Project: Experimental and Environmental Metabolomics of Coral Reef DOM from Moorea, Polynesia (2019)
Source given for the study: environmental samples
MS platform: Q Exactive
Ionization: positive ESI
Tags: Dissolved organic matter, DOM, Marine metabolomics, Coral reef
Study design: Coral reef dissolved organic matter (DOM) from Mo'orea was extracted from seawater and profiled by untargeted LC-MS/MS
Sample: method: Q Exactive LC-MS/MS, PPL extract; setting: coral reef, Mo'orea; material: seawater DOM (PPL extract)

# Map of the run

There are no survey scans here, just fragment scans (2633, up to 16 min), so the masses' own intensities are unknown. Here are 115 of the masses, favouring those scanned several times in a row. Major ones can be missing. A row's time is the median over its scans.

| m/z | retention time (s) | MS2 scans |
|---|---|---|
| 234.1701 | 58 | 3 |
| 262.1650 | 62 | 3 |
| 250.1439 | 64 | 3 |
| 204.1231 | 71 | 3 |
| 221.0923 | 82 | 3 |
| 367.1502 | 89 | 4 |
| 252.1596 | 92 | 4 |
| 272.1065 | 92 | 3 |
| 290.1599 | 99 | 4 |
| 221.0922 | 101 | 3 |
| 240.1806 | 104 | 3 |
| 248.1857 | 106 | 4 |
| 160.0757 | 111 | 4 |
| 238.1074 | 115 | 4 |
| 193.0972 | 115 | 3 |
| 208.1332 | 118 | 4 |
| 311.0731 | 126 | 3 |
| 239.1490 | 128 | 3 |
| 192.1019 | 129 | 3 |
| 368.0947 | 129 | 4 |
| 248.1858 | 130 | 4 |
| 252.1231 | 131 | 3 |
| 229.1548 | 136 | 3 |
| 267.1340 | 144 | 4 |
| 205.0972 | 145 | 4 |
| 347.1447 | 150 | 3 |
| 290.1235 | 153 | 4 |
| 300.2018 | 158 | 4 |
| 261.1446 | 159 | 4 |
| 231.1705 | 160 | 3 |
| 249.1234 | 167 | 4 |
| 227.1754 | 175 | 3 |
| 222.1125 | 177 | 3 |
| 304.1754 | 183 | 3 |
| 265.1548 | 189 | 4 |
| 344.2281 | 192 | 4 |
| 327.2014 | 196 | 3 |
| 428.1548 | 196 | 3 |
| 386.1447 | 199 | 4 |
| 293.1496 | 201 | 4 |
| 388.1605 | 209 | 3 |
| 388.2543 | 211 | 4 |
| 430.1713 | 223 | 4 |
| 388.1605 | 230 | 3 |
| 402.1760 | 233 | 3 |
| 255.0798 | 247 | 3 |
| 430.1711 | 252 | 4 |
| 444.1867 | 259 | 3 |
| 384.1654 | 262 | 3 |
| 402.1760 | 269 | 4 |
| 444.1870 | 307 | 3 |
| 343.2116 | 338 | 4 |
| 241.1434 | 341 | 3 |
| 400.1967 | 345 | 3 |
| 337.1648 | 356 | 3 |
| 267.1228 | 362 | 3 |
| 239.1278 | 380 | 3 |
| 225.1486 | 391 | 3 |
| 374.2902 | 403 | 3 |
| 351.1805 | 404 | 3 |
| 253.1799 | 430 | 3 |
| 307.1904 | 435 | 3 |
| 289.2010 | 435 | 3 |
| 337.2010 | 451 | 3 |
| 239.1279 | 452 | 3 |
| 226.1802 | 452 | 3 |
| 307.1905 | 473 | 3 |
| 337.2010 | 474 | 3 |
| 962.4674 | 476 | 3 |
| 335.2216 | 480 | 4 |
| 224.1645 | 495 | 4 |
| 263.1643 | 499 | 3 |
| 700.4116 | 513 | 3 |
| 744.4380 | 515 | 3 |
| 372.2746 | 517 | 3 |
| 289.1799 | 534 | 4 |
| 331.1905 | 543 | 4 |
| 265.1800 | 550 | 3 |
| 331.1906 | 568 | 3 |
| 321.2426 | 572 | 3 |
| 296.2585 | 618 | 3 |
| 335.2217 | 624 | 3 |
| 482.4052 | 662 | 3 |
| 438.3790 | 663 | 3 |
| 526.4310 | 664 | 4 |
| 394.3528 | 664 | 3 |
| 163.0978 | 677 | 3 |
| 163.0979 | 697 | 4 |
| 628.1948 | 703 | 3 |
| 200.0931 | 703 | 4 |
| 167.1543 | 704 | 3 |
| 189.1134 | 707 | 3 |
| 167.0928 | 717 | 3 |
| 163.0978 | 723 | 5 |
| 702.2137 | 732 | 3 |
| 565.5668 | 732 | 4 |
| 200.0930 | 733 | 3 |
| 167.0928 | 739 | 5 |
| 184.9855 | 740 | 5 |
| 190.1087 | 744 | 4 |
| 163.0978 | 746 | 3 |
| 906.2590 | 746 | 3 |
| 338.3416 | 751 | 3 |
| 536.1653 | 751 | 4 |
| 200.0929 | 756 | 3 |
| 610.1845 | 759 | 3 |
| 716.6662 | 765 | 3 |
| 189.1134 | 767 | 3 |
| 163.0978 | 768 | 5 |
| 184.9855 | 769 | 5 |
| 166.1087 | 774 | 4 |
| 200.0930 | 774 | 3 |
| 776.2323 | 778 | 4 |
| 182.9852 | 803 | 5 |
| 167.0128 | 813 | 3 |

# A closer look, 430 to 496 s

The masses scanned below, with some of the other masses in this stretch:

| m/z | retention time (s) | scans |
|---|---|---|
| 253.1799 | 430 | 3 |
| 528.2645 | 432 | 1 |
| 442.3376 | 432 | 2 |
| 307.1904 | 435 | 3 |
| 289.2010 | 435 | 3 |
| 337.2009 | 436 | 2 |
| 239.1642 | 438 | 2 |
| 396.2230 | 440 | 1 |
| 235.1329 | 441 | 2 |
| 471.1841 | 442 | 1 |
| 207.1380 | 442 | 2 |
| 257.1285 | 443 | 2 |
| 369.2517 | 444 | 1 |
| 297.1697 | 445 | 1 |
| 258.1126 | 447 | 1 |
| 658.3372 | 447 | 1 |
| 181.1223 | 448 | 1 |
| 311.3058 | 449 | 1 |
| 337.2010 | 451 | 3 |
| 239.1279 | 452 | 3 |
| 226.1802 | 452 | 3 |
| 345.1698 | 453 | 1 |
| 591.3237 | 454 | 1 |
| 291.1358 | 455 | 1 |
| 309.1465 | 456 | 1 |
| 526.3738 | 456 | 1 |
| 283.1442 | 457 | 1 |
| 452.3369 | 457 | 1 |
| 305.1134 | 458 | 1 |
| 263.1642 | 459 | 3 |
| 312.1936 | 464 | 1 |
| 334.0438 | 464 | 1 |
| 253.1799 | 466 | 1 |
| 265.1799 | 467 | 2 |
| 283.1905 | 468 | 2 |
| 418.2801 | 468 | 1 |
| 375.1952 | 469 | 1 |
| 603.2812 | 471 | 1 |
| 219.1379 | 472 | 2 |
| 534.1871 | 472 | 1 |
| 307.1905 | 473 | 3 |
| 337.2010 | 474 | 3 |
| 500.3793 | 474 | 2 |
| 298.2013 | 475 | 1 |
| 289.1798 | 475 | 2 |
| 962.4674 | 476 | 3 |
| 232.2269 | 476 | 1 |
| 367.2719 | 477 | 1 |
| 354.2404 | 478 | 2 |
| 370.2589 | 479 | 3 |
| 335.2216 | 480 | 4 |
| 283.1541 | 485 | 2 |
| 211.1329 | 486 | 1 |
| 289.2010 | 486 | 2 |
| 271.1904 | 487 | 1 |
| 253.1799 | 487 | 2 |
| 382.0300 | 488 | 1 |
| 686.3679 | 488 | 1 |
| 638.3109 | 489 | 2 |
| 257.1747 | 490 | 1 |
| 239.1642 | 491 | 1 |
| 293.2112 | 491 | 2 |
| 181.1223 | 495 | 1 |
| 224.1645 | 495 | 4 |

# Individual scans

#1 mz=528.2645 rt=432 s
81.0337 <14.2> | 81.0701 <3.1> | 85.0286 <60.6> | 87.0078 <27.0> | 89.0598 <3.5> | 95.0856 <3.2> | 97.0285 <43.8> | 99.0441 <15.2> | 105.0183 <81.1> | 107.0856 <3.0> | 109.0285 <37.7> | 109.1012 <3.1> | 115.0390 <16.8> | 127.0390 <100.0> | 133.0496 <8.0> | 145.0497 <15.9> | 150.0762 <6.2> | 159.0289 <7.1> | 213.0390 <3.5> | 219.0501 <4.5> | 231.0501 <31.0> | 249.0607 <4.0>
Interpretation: Likely formula C22H38O13 ([M+NH4]+, ion C22H42NO13+). Estimated probability 0.99.
Fragment ions: 81.0337 = C5H5O+; 85.0286 = C4H5O2+; 87.0078 = C3H3O3+; 97.0285 = C5H5O2+; 99.0441 = C5H7O2+; 105.0183 = C3H5O4+; 109.0285 = C6H5O2+; 115.0390 = C5H7O3+; 127.0390 = C6H7O3+; 133.0496 = C5H9O4+; 145.0497 = C6H9O4+; 150.0762 = C5H12NO4+; 159.0289 = C6H7O5+; 219.0501 = C8H11O7+; 231.0501 = C9H11O7+

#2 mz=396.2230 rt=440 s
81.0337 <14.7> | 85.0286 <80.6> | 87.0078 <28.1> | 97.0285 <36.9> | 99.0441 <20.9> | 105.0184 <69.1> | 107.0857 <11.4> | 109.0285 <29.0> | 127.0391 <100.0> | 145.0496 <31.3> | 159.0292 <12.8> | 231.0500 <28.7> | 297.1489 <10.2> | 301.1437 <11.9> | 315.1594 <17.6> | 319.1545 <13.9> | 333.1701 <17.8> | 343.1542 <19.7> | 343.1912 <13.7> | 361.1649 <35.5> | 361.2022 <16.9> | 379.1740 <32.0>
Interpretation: Likely formula C17H30O9 ([M+NH4]+, ion C17H34NO9+). Estimated probability 0.99.
Fragment ions: 81.0337 = C5H5O+; 85.0286 = C4H5O2+; 87.0078 = C3H3O3+; 97.0285 = C5H5O2+; 99.0441 = C5H7O2+; 105.0184 = C3H5O4+; 107.0857 = C8H11+; 109.0285 = C6H5O2+; 127.0391 = C6H7O3+; 145.0496 = C6H9O4+; 159.0292 = C6H7O5+

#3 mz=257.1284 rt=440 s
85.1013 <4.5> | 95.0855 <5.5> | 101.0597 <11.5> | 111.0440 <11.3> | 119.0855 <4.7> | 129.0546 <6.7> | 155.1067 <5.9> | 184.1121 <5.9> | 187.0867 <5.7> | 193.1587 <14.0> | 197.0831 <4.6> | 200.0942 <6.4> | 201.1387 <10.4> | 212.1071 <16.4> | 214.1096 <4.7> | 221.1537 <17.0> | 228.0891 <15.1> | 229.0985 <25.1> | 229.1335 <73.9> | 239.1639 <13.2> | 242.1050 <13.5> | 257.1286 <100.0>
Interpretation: The ion is C15H17N2O2+. Estimated probability 1.00.
Fragment ions: 95.0855 = C7H11+ (C8H6N2O2 lost); 101.0597 = C5H9O2+ (C10H8N2 lost); 111.0440 = C6H7O2+ (C9H10N2 lost); 119.0855 = C9H11+ (C6H6N2O2 lost); 184.1121 = C13H14N+ (C2H3NO2 lost); 187.0867 = C11H11N2O+ (C4H6O lost); 201.1387 = C13H17N2+ (C2O2 lost); 212.1071 = C14H14NO+ (CH3NO lost); 228.0891 = C13H12N2O2+•; 229.1335 = C14H17N2O+ (CO lost); 242.1050 = C14H14N2O2+•; 257.1286 = C15H17N2O2+ (precursor)

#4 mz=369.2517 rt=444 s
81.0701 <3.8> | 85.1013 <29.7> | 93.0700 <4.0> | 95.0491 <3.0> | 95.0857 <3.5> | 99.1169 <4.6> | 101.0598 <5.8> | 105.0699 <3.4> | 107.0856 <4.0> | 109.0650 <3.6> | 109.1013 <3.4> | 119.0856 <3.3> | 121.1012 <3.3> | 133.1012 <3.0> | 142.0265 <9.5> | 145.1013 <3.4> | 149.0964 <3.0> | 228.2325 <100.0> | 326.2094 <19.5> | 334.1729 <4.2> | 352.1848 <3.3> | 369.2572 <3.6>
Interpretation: Precursor loses C2H8NO4P to 228.2325. Low-mass fragments fit 101.0598 C5H9O2+, 85.1013 C6H13+. Candidate ion formulas, none certain: C16H38N2O5P+ 0.12. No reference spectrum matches.

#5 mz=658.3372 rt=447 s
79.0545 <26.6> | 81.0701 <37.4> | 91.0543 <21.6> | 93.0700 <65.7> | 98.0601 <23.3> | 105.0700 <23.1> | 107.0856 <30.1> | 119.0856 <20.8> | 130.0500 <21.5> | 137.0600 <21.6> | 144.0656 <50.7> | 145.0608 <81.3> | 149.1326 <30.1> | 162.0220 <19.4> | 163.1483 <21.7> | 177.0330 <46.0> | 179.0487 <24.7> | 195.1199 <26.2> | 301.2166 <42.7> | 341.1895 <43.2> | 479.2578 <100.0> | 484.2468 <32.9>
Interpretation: Low-mass fragments fit 163.1483 C12H19+, 149.1326 C11H17+, 145.0608 C5H9N2O3+, 144.0656 C6H10NO3+, 137.0600 C8H9O2+, 130.0500 C5H8NO3+, 119.0856 C9H11+, 107.0856 C8H11+, 105.0700 C8H9+, 98.0601 C5H8NO+, 93.0700 C7H9+, 91.0543 C7H7+, 81.0701 C6H9+, 79.0545 C6H7+. Formula: undetermined. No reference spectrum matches.

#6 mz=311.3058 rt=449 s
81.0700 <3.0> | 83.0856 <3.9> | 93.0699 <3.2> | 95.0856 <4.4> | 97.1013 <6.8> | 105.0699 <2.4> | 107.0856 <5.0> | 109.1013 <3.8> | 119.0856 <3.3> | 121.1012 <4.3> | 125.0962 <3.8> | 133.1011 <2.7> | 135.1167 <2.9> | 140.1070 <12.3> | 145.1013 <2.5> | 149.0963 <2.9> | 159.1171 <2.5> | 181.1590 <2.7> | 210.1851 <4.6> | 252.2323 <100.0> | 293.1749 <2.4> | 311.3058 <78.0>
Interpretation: The ion is C19H39N2O+. Estimated probability 0.97.
Fragment ions: 95.0856 = C7H11+; 97.1013 = C7H13+; 107.0856 = C8H11+; 121.1012 = C9H13+; 140.1070 = C8H14NO+ (C11H25N lost); 210.1851 = C13H24NO+ (C6H15N lost); 252.2323 = C16H30NO+ (C3H9N lost); 311.3058 = C19H39N2O+ (precursor)

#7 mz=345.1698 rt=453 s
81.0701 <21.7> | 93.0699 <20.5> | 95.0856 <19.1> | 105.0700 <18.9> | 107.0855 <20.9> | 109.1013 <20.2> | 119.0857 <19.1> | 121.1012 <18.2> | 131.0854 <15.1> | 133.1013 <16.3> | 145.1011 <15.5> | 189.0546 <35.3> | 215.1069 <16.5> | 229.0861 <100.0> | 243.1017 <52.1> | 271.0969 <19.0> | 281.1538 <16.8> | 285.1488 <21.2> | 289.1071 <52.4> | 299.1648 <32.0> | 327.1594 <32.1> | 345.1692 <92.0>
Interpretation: The ion is C20H25O5+. Estimated probability 1.00.
Fragment ions: 81.0701 = C6H9+; 93.0699 = C7H9+; 95.0856 = C7H11+; 105.0700 = C8H9+; 107.0855 = C8H11+; 109.1013 = C8H13+; 119.0857 = C9H11+; 121.1012 = C9H13+; 131.0854 = C10H11+; 133.1013 = C10H13+; 145.1011 = C11H13+; 189.0546 = C11H9O3+ (C9H16O2 lost); 215.1069 = C14H15O2+ (C6H10O3 lost); 229.0861 = C14H13O3+ (C6H12O2 lost); 243.1017 = C15H15O3+ (C5H10O2 lost); 271.0969 = C16H15O4+ (C4H10O lost); 281.1538 = C19H21O2+ (CH2O2 + H2O lost); 285.1488 = C18H21O3+ (C2H4O2 lost); 289.1071 = C16H17O5+ (C4H8 lost); 299.1648 = C19H23O3+ (CH2O2 lost); 327.1594 = C20H23O4+ (H2O lost); 345.1692 = C20H25O5+ (precursor)

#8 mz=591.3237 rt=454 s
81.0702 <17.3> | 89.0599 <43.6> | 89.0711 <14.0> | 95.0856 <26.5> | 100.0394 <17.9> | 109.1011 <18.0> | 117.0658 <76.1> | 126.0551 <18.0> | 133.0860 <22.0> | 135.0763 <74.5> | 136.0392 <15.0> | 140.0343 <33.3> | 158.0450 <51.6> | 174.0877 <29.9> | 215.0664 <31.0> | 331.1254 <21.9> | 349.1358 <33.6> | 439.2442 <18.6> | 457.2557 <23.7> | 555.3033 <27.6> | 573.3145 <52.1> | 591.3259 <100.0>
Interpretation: Precursor loses H2O to 573.3145, 2 H2O to 555.3033. Candidate ion formulas, none certain: C26H47N4O11+ 0.87. Top candidate: [M+H]+ of C26H46N4O11. If C26H47N4O11+: fragments: 573.3145 C26H45N4O10+, 555.3033 C26H43N4O9+, 457.2557 C22H37N2O8+, 439.2442 C22H35N2O7+, 349.1358 C12H21N4O8+, 331.1254 C12H19N4O7+, 215.0664 C8H11N2O5+, 174.0877 C6H12N3O3+, 158.0450 C6H8NO4+, 140.0343 C6H6NO3+, 136.0392 C7H6NO2+, 135.0763 C4H11N2O3+, 133.0860 C6H13O3+, 126.0551 C6H8NO2+, 117.0658 C4H9N2O2+, 109.1011 C8H13+, 100.0394 C4H6NO2+, 95.0856 C7H11+, 89.0711 C3H9N2O+, 89.0599 C4H9O2+, 81.0702 C6H9+. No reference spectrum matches.

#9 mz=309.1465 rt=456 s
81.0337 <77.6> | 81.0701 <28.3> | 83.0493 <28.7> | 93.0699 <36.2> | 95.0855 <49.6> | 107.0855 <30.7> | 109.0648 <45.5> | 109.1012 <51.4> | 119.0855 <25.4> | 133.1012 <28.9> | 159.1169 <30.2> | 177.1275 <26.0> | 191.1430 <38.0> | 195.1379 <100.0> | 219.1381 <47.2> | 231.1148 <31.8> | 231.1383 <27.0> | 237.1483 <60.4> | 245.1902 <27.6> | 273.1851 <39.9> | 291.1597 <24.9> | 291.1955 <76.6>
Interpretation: The ion is C18H22NaO3+. This ion alone may not settle the call. Estimated probability 0.94.
Fragment ions: 81.0337 = C5H5O+; 81.0701 = C6H9+; 83.0493 = C5H7O+; 93.0699 = C7H9+; 95.0855 = C7H11+; 107.0855 = C8H11+; 109.0648 = C7H9O+; 109.1012 = C8H13+; 119.0855 = C9H11+ (C9H11NaO3 lost); 133.1012 = C10H13+ (C8H9NaO3 lost); 159.1169 = C12H15+ (C6H7NaO3 lost); 177.1275 = C12H17O+ (C6H5NaO2 lost); 191.1430 = C13H19O+ (C5H3NaO2 lost); 195.1379 = C12H19O2+ (C6H3NaO lost); 219.1381 = C14H19O2+ (C4H3NaO lost); 231.1383 = C15H19O2+ (C3H3NaO lost); 237.1483 = C14H21O3+ (C4HNa lost)

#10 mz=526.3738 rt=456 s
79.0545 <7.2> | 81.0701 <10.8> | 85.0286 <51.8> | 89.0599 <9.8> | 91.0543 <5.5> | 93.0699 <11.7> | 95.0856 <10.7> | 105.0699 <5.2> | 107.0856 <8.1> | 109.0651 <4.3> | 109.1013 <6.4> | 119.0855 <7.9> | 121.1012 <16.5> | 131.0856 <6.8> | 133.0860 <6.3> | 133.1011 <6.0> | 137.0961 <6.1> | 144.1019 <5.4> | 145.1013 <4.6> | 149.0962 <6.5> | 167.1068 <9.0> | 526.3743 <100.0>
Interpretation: Likely formula C29H51NO7 ([M+H]+, ion C29H52NO7+). Estimated probability 0.84.
Fragment ions: 79.0545 = C6H7+; 81.0701 = C6H9+; 85.0286 = C4H5O2+; 91.0543 = C7H7+; 93.0699 = C7H9+; 95.0856 = C7H11+; 105.0699 = C8H9+; 107.0856 = C8H11+; 109.0651 = C7H9O+; 109.1013 = C8H13+; 119.0855 = C9H11+; 121.1012 = C9H13+; 131.0856 = C10H11+; 133.1011 = C10H13+; 137.0961 = C9H13O+; 144.1019 = C7H14NO2+; 145.1013 = C11H13+; 149.0962 = C10H13O+; 167.1068 = C10H15O2+; 526.3743 = C29H52NO7+ (precursor)

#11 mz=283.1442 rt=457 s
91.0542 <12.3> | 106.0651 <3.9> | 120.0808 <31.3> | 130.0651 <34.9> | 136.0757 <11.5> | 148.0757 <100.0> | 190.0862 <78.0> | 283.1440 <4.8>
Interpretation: Likely formula C17H18N2O2 ([M+H]+, ion C17H19N2O2+). Estimated probability 0.98.
Fragment ions: 91.0542 = C7H7+ (C10H12N2O2 lost); 120.0808 = C8H10N+ (C9H9NO2 lost); 130.0651 = C9H8N+ (C8H11NO2 lost); 136.0757 = C8H10NO+ (C9H9NO lost); 148.0757 = C9H10NO+ (C8H9NO lost); 190.0862 = C11H12NO2+ (C6H7N lost); 283.1440 = C17H19N2O2+ (precursor)
Chance of each structure for C17H18N2O2 [M+H]+: N-phenyl-3-[(2-phenylacetyl)amino]propanamide, O=C(Cc1ccccc1)NCCC(=O)Nc1ccccc1: 6%; Nc1ccccc1C(=O)CCNC(=O)Cc1ccccc1 (in silico): 4%; not listed: 90%

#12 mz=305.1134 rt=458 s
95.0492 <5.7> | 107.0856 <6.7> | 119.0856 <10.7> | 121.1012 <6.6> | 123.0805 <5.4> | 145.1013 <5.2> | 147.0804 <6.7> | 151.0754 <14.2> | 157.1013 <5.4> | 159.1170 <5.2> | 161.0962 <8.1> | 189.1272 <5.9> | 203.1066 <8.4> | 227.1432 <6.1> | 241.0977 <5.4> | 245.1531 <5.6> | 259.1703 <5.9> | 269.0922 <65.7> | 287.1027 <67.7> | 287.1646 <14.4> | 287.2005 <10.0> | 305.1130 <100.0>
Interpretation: Ion formula probably C15H17N2O5+. Estimated probability 0.61.
Fragment ions: 95.0492 = C6H7O+; 107.0856 = C8H11+ (C7H6N2O5 lost); 119.0856 = C9H11+ (C6H6N2O5 lost); 121.1012 = C9H13+ (C6H4N2O5 lost); 123.0805 = C8H11O+ (C7H6N2O4 lost); 145.1013 = C11H13+ (C4H4N2O5 lost); 147.0804 = C10H11O+ (C5H6N2O4 lost); 151.0754 = C9H11O2+ (C6H6N2O3 lost); 157.1013 = C12H13+ (C3H4N2O5 lost); 159.1170 = C12H15+ (C3H2N2O5 lost); 161.0962 = C11H13O+ (C4H4N2O4 lost); 189.1272 = C13H17O+ (C2N2O4 lost); 203.1066 = C13H15O2+ (C2H2N2O3 lost); 241.0977 = C14H13N2O2+ (CH2O2 + H2O lost); 269.0922 = C15H13N2O3+ (2 H2O lost); 287.1027 = C15H15N2O4+ (H2O lost); 305.1130 = C15H17N2O5+ (precursor)

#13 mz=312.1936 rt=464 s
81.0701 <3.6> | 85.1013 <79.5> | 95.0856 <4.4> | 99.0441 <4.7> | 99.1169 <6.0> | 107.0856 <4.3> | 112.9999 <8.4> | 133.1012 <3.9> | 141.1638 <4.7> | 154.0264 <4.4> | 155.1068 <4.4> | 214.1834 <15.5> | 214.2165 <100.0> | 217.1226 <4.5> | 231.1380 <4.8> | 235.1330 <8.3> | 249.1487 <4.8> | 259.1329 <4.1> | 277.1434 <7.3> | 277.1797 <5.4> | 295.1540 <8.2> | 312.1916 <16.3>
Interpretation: Precursor loses H3PO4 to 214.2165. Low-mass fragments fit 99.1169 C7H15+, 85.1013 C6H13+. Formula: undetermined. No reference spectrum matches.

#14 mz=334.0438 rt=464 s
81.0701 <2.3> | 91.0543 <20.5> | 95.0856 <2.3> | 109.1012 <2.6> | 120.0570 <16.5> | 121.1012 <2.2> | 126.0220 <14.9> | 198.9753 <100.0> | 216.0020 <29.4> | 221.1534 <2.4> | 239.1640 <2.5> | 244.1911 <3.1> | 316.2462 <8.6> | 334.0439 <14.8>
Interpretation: Ion formula probably C16H17BrNO2+. Estimated probability 0.58.
Fragment ions: 91.0543 = C7H7+; 120.0570 = C8H8O+•; 198.9753 = C8H8BrO+ (C8H9NO lost); 216.0020 = C8H11BrNO+ (C8H6O lost); 334.0439 = C16H17BrNO2+ (precursor)

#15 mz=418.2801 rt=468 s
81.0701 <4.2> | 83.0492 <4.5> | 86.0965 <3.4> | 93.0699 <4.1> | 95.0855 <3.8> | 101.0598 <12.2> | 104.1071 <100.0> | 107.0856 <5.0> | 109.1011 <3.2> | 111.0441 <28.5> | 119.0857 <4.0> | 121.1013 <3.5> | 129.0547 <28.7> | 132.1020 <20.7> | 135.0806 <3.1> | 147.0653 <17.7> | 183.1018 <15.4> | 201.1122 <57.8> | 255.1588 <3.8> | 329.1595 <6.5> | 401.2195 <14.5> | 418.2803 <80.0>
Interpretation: Ion formula probably C21H40NO7+. This ion alone may not settle the call. Estimated probability 0.76.
Fragment ions: 81.0701 = C6H9+; 83.0492 = C5H7O+; 93.0699 = C7H9+; 101.0598 = C5H9O2+; 104.1071 = C5H14NO+; 107.0856 = C8H11+; 111.0441 = C6H7O2+; 119.0857 = C9H11+; 129.0547 = C6H9O3+; 132.1020 = C6H14NO2+; 147.0653 = C6H11O4+; 183.1018 = C10H15O3+; 201.1122 = C10H17O4+; 418.2803 = C21H40NO7+ (precursor)

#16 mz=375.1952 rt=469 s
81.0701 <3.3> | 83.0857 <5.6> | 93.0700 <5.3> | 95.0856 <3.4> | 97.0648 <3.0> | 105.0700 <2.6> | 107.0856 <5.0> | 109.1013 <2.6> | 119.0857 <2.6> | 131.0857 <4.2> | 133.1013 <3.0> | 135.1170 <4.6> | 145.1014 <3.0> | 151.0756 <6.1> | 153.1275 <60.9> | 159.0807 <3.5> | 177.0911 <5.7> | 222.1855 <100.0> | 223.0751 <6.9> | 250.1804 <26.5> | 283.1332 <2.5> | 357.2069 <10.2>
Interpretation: Low-mass fragments fit 153.1275 C10H17O+, 151.0756 C9H11O2+, 107.0856 C8H11+, 93.0700 C7H9+, 83.0857 C6H11+. Candidate ion formulas, none certain: C17H31N2O5S+ 0.43. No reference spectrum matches.

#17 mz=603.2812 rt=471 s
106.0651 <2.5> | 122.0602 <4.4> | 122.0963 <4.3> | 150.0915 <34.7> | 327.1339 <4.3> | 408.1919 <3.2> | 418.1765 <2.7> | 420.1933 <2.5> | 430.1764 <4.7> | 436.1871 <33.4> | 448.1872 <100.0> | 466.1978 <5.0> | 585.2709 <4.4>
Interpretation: Likely formula C33H38N4O7 ([M+H]+, ion C33H39N4O7+). Estimated probability 0.99. Class: Tetrapyrroles and derivatives.
Fragment ions: 122.0602 = C7H8NO+; 122.0963 = C8H12N+; 150.0915 = C9H12NO+; 327.1339 = C18H19N2O4+; 430.1764 = C25H24N3O4+ (C8H15NO3 lost); 436.1871 = C24H26N3O5+ (C9H13NO2 lost); 448.1872 = C25H26N3O5+ (C8H13NO2 lost); 466.1978 = C25H28N3O6+ (C8H11NO lost); 585.2709 = C33H37N4O6+ (H2O lost)
Chance of each structure for C33H38N4O7 [M+H]+: CCc1c(Cc2[nH]c3c(c2C)C(=O)CC3=C2N=C(C=C3NC(=O)C(C(O)CO)=C3C)C(C)C2CCC(=O)O)[nH]c(C=O)c1C (in silico): 15%; not listed: 85%

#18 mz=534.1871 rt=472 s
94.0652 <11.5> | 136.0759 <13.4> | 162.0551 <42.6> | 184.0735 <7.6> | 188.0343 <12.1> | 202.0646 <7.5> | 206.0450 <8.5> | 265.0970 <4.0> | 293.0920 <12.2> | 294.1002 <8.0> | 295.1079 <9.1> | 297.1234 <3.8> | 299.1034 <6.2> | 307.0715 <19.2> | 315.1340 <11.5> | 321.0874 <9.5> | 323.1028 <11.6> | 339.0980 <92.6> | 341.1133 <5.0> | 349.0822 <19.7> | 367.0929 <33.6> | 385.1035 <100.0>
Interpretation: Likely formula C28H27N3O8 ([M+H]+, ion C28H28N3O8+). Estimated probability 0.91.
Fragment ions: 94.0652 = C6H8N+; 136.0759 = C8H10NO+; 162.0551 = C9H8NO2+; 188.0343 = C10H6NO3+; 202.0646 = C15H8N+; 206.0450 = C10H8NO4+; 265.0970 = C16H13N2O2+; 293.0920 = C17H13N2O3+; 295.1079 = C17H15N2O3+; 299.1034 = C16H15N2O4+; 307.0715 = C17H11N2O4+; 315.1340 = C17H19N2O4+; 321.0874 = C18H13N2O4+; 323.1028 = C18H15N2O4+; 339.0980 = C18H15N2O5+ (C10H13NO3 lost); 341.1133 = C18H17N2O5+ (C10H11NO3 lost); 349.0822 = C19H13N2O5+ (C9H15NO3 lost); 367.0929 = C19H15N2O6+ (C9H13NO2 lost); 385.1035 = C19H17N2O7+ (C9H11NO lost)

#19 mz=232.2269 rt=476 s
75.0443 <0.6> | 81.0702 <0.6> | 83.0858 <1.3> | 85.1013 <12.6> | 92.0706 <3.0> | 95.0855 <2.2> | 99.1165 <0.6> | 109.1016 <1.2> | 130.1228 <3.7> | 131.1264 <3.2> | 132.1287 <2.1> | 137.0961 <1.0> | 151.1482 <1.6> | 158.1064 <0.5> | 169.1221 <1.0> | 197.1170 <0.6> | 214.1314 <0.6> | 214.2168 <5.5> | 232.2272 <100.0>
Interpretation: Ion formula probably C13H30NO2+. Estimated probability 0.81.
Fragment ions: 75.0443 = C3H7O2+ (C10H23N lost); 81.0702 = C6H9+; 83.0858 = C6H11+; 85.1013 = C6H13+ (C7H17NO2 lost); 92.0706 = C3H10NO2+ (C10H20 lost); 95.0855 = C7H11+; 99.1165 = C7H15+ (C6H15NO2 lost); 109.1016 = C8H13+; 130.1228 = C7H16NO+ (C6H14O lost); 151.1482 = C11H19+; 214.2168 = C13H28NO+ (H2O lost); 232.2272 = C13H30NO2+ (precursor)

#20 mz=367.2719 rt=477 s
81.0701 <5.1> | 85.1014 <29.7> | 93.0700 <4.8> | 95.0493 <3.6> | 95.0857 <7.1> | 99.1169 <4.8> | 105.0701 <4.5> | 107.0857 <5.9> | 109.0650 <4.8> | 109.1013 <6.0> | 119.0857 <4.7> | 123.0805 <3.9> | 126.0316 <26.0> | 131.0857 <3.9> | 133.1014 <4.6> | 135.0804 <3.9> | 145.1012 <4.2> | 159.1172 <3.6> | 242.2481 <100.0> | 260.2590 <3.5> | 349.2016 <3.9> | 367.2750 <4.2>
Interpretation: Low-mass fragments fit 109.1013 C8H13+, 107.0857 C8H11+, 95.0857 C7H11+, 85.1014 C6H13+, 81.0701 C6H9+. Formula: undetermined. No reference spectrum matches.

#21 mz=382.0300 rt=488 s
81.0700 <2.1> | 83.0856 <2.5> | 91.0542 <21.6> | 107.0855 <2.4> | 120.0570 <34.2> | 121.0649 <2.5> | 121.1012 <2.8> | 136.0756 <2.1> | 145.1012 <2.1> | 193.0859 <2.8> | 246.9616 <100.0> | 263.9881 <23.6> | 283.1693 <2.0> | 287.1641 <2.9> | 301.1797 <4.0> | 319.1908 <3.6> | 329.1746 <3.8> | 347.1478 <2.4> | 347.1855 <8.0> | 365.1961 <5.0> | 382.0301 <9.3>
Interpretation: Low-mass fragments fit 91.0542 C7H7+. Candidate ion formulas, none certain: C20H13ClNO3S+ 0.21. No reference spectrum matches.

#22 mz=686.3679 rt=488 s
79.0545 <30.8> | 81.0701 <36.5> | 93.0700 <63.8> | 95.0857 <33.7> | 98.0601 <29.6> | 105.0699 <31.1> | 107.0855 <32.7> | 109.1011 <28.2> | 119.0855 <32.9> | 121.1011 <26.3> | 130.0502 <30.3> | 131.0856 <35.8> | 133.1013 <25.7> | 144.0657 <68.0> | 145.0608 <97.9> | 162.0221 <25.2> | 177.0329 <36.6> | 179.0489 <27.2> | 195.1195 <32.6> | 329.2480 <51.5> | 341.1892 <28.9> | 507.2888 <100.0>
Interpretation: Low-mass fragments fit 145.0608 C5H9N2O3+, 144.0657 C6H10NO3+, 133.1013 C10H13+, 131.0856 C10H11+, 130.0502 C5H8NO3+, 121.1011 C9H13+, 119.0855 C9H11+, 109.1011 C8H13+, 107.0855 C8H11+, 105.0699 C8H9+, 98.0601 C5H8NO+, 95.0857 C7H11+, 93.0700 C7H9+, 81.0701 C6H9+, 79.0545 C6H7+. Formula: undetermined. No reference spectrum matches.

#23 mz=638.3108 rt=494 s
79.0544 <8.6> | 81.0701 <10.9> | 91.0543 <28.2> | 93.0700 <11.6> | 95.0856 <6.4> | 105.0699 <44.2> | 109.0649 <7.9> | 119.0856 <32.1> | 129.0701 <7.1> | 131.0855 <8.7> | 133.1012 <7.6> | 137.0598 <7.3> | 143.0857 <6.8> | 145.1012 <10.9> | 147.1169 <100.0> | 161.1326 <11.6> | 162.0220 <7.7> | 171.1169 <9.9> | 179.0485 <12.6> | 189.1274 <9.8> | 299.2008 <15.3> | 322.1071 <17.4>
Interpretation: Low-mass fragments fit 171.1169 C13H15+, 161.1326 C12H17+, 147.1169 C11H15+, 145.1012 C11H13+, 143.0857 C11H11+, 137.0598 C8H9O2+, 133.1012 C10H13+, 131.0855 C10H11+, 129.0701 C10H9+, 119.0856 C9H11+, 109.0649 C7H9O+, 105.0699 C8H9+, 95.0856 C7H11+, 93.0700 C7H9+, 91.0543 C7H7+, 81.0701 C6H9+, 79.0544 C6H7+. Candidate ion formulas, none certain: C39H44NO7+ 0.41; C31H48N3O9S+ 0.26. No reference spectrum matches.

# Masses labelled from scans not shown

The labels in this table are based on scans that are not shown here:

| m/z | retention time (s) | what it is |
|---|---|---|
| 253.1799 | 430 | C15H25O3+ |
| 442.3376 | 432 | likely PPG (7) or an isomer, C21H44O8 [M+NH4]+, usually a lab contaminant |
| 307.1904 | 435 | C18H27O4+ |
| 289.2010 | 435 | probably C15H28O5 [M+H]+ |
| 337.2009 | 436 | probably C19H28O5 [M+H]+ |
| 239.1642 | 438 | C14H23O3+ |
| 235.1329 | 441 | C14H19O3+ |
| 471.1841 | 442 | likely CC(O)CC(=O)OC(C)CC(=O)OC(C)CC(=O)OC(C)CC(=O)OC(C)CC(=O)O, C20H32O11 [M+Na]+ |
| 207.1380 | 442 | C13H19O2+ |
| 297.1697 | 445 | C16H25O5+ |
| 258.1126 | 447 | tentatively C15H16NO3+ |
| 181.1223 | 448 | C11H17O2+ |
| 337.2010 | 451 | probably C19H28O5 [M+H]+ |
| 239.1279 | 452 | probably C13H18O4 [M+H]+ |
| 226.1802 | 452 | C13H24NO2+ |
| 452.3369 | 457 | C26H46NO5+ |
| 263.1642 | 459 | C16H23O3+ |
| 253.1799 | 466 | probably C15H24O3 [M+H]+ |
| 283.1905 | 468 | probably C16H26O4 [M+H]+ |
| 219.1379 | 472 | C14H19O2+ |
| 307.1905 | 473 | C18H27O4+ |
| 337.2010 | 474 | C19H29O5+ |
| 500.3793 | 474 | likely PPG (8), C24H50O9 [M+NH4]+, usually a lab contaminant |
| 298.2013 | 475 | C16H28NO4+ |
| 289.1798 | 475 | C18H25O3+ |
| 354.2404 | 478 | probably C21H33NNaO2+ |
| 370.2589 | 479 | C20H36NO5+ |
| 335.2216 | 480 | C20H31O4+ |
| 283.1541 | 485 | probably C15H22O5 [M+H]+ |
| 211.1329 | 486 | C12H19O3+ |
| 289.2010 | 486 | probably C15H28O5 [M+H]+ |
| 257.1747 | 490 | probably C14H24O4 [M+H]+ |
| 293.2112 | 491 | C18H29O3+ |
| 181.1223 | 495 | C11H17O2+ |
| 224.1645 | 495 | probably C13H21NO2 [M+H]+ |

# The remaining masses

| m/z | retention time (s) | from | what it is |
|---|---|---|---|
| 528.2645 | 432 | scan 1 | probably C22H38O13 [M+NH4]+ |
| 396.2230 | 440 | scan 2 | probably C17H30O9 [M+NH4]+ |
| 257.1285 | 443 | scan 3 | C15H17N2O2+ |
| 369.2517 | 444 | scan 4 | unknown |
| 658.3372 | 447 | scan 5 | unknown |
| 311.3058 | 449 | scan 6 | C19H39N2O+ |
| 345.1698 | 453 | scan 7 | C20H25O5+ |
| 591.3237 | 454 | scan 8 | unknown |
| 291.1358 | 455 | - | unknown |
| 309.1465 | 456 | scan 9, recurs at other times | probably C18H22NaO3+ (perhaps background, or a peak's tail) |
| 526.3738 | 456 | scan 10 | probably C29H51NO7 [M+H]+ |
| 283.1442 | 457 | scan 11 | probably C17H18N2O2 [M+H]+ |
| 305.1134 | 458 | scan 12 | tentatively C15H17N2O5+ |
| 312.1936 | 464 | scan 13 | unknown |
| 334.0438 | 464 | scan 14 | tentatively C16H17BrNO2+ |
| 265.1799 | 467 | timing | probably [M+H-H2O]+ of the molecule that gives 283.1905 (C16H26O4) |
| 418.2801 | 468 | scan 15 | tentatively C21H40NO7+ |
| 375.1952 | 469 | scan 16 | unknown |
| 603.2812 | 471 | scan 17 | probably C33H38N4O7 [M+H]+ |
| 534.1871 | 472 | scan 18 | probably C28H27N3O8 [M+H]+ |
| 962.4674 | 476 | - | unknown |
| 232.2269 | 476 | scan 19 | tentatively C13H30NO2+ |
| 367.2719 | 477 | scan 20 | unknown |
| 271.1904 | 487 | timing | probably [M+H-H2O]+ of the molecule that gives 289.2010 (C15H28O5) |
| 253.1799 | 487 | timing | probably [M+H-2H2O]+ of the molecule that gives 289.2010 (C15H28O5) |
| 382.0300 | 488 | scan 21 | unknown |
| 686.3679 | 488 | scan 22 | unknown |
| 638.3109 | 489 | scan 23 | unknown |
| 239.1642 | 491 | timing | probably [M+H-H2O]+ of the molecule that gives 257.1747 (C14H24O4) |

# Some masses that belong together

- At 468 s, 2 masses probably come from one molecule, C16H26O4: 283.1905 [M+H]+ and 265.1799 [M+H-H2O]+.
- At 486 s, 3 masses probably come from one molecule, C15H28O5: 289.2010 [M+H]+, 271.1904 [M+H-H2O]+ and 253.1799 [M+H-2H2O]+.
- At 490 s, 2 masses probably come from one molecule, C14H24O4: 257.1747 [M+H]+ and 239.1642 [M+H-H2O]+.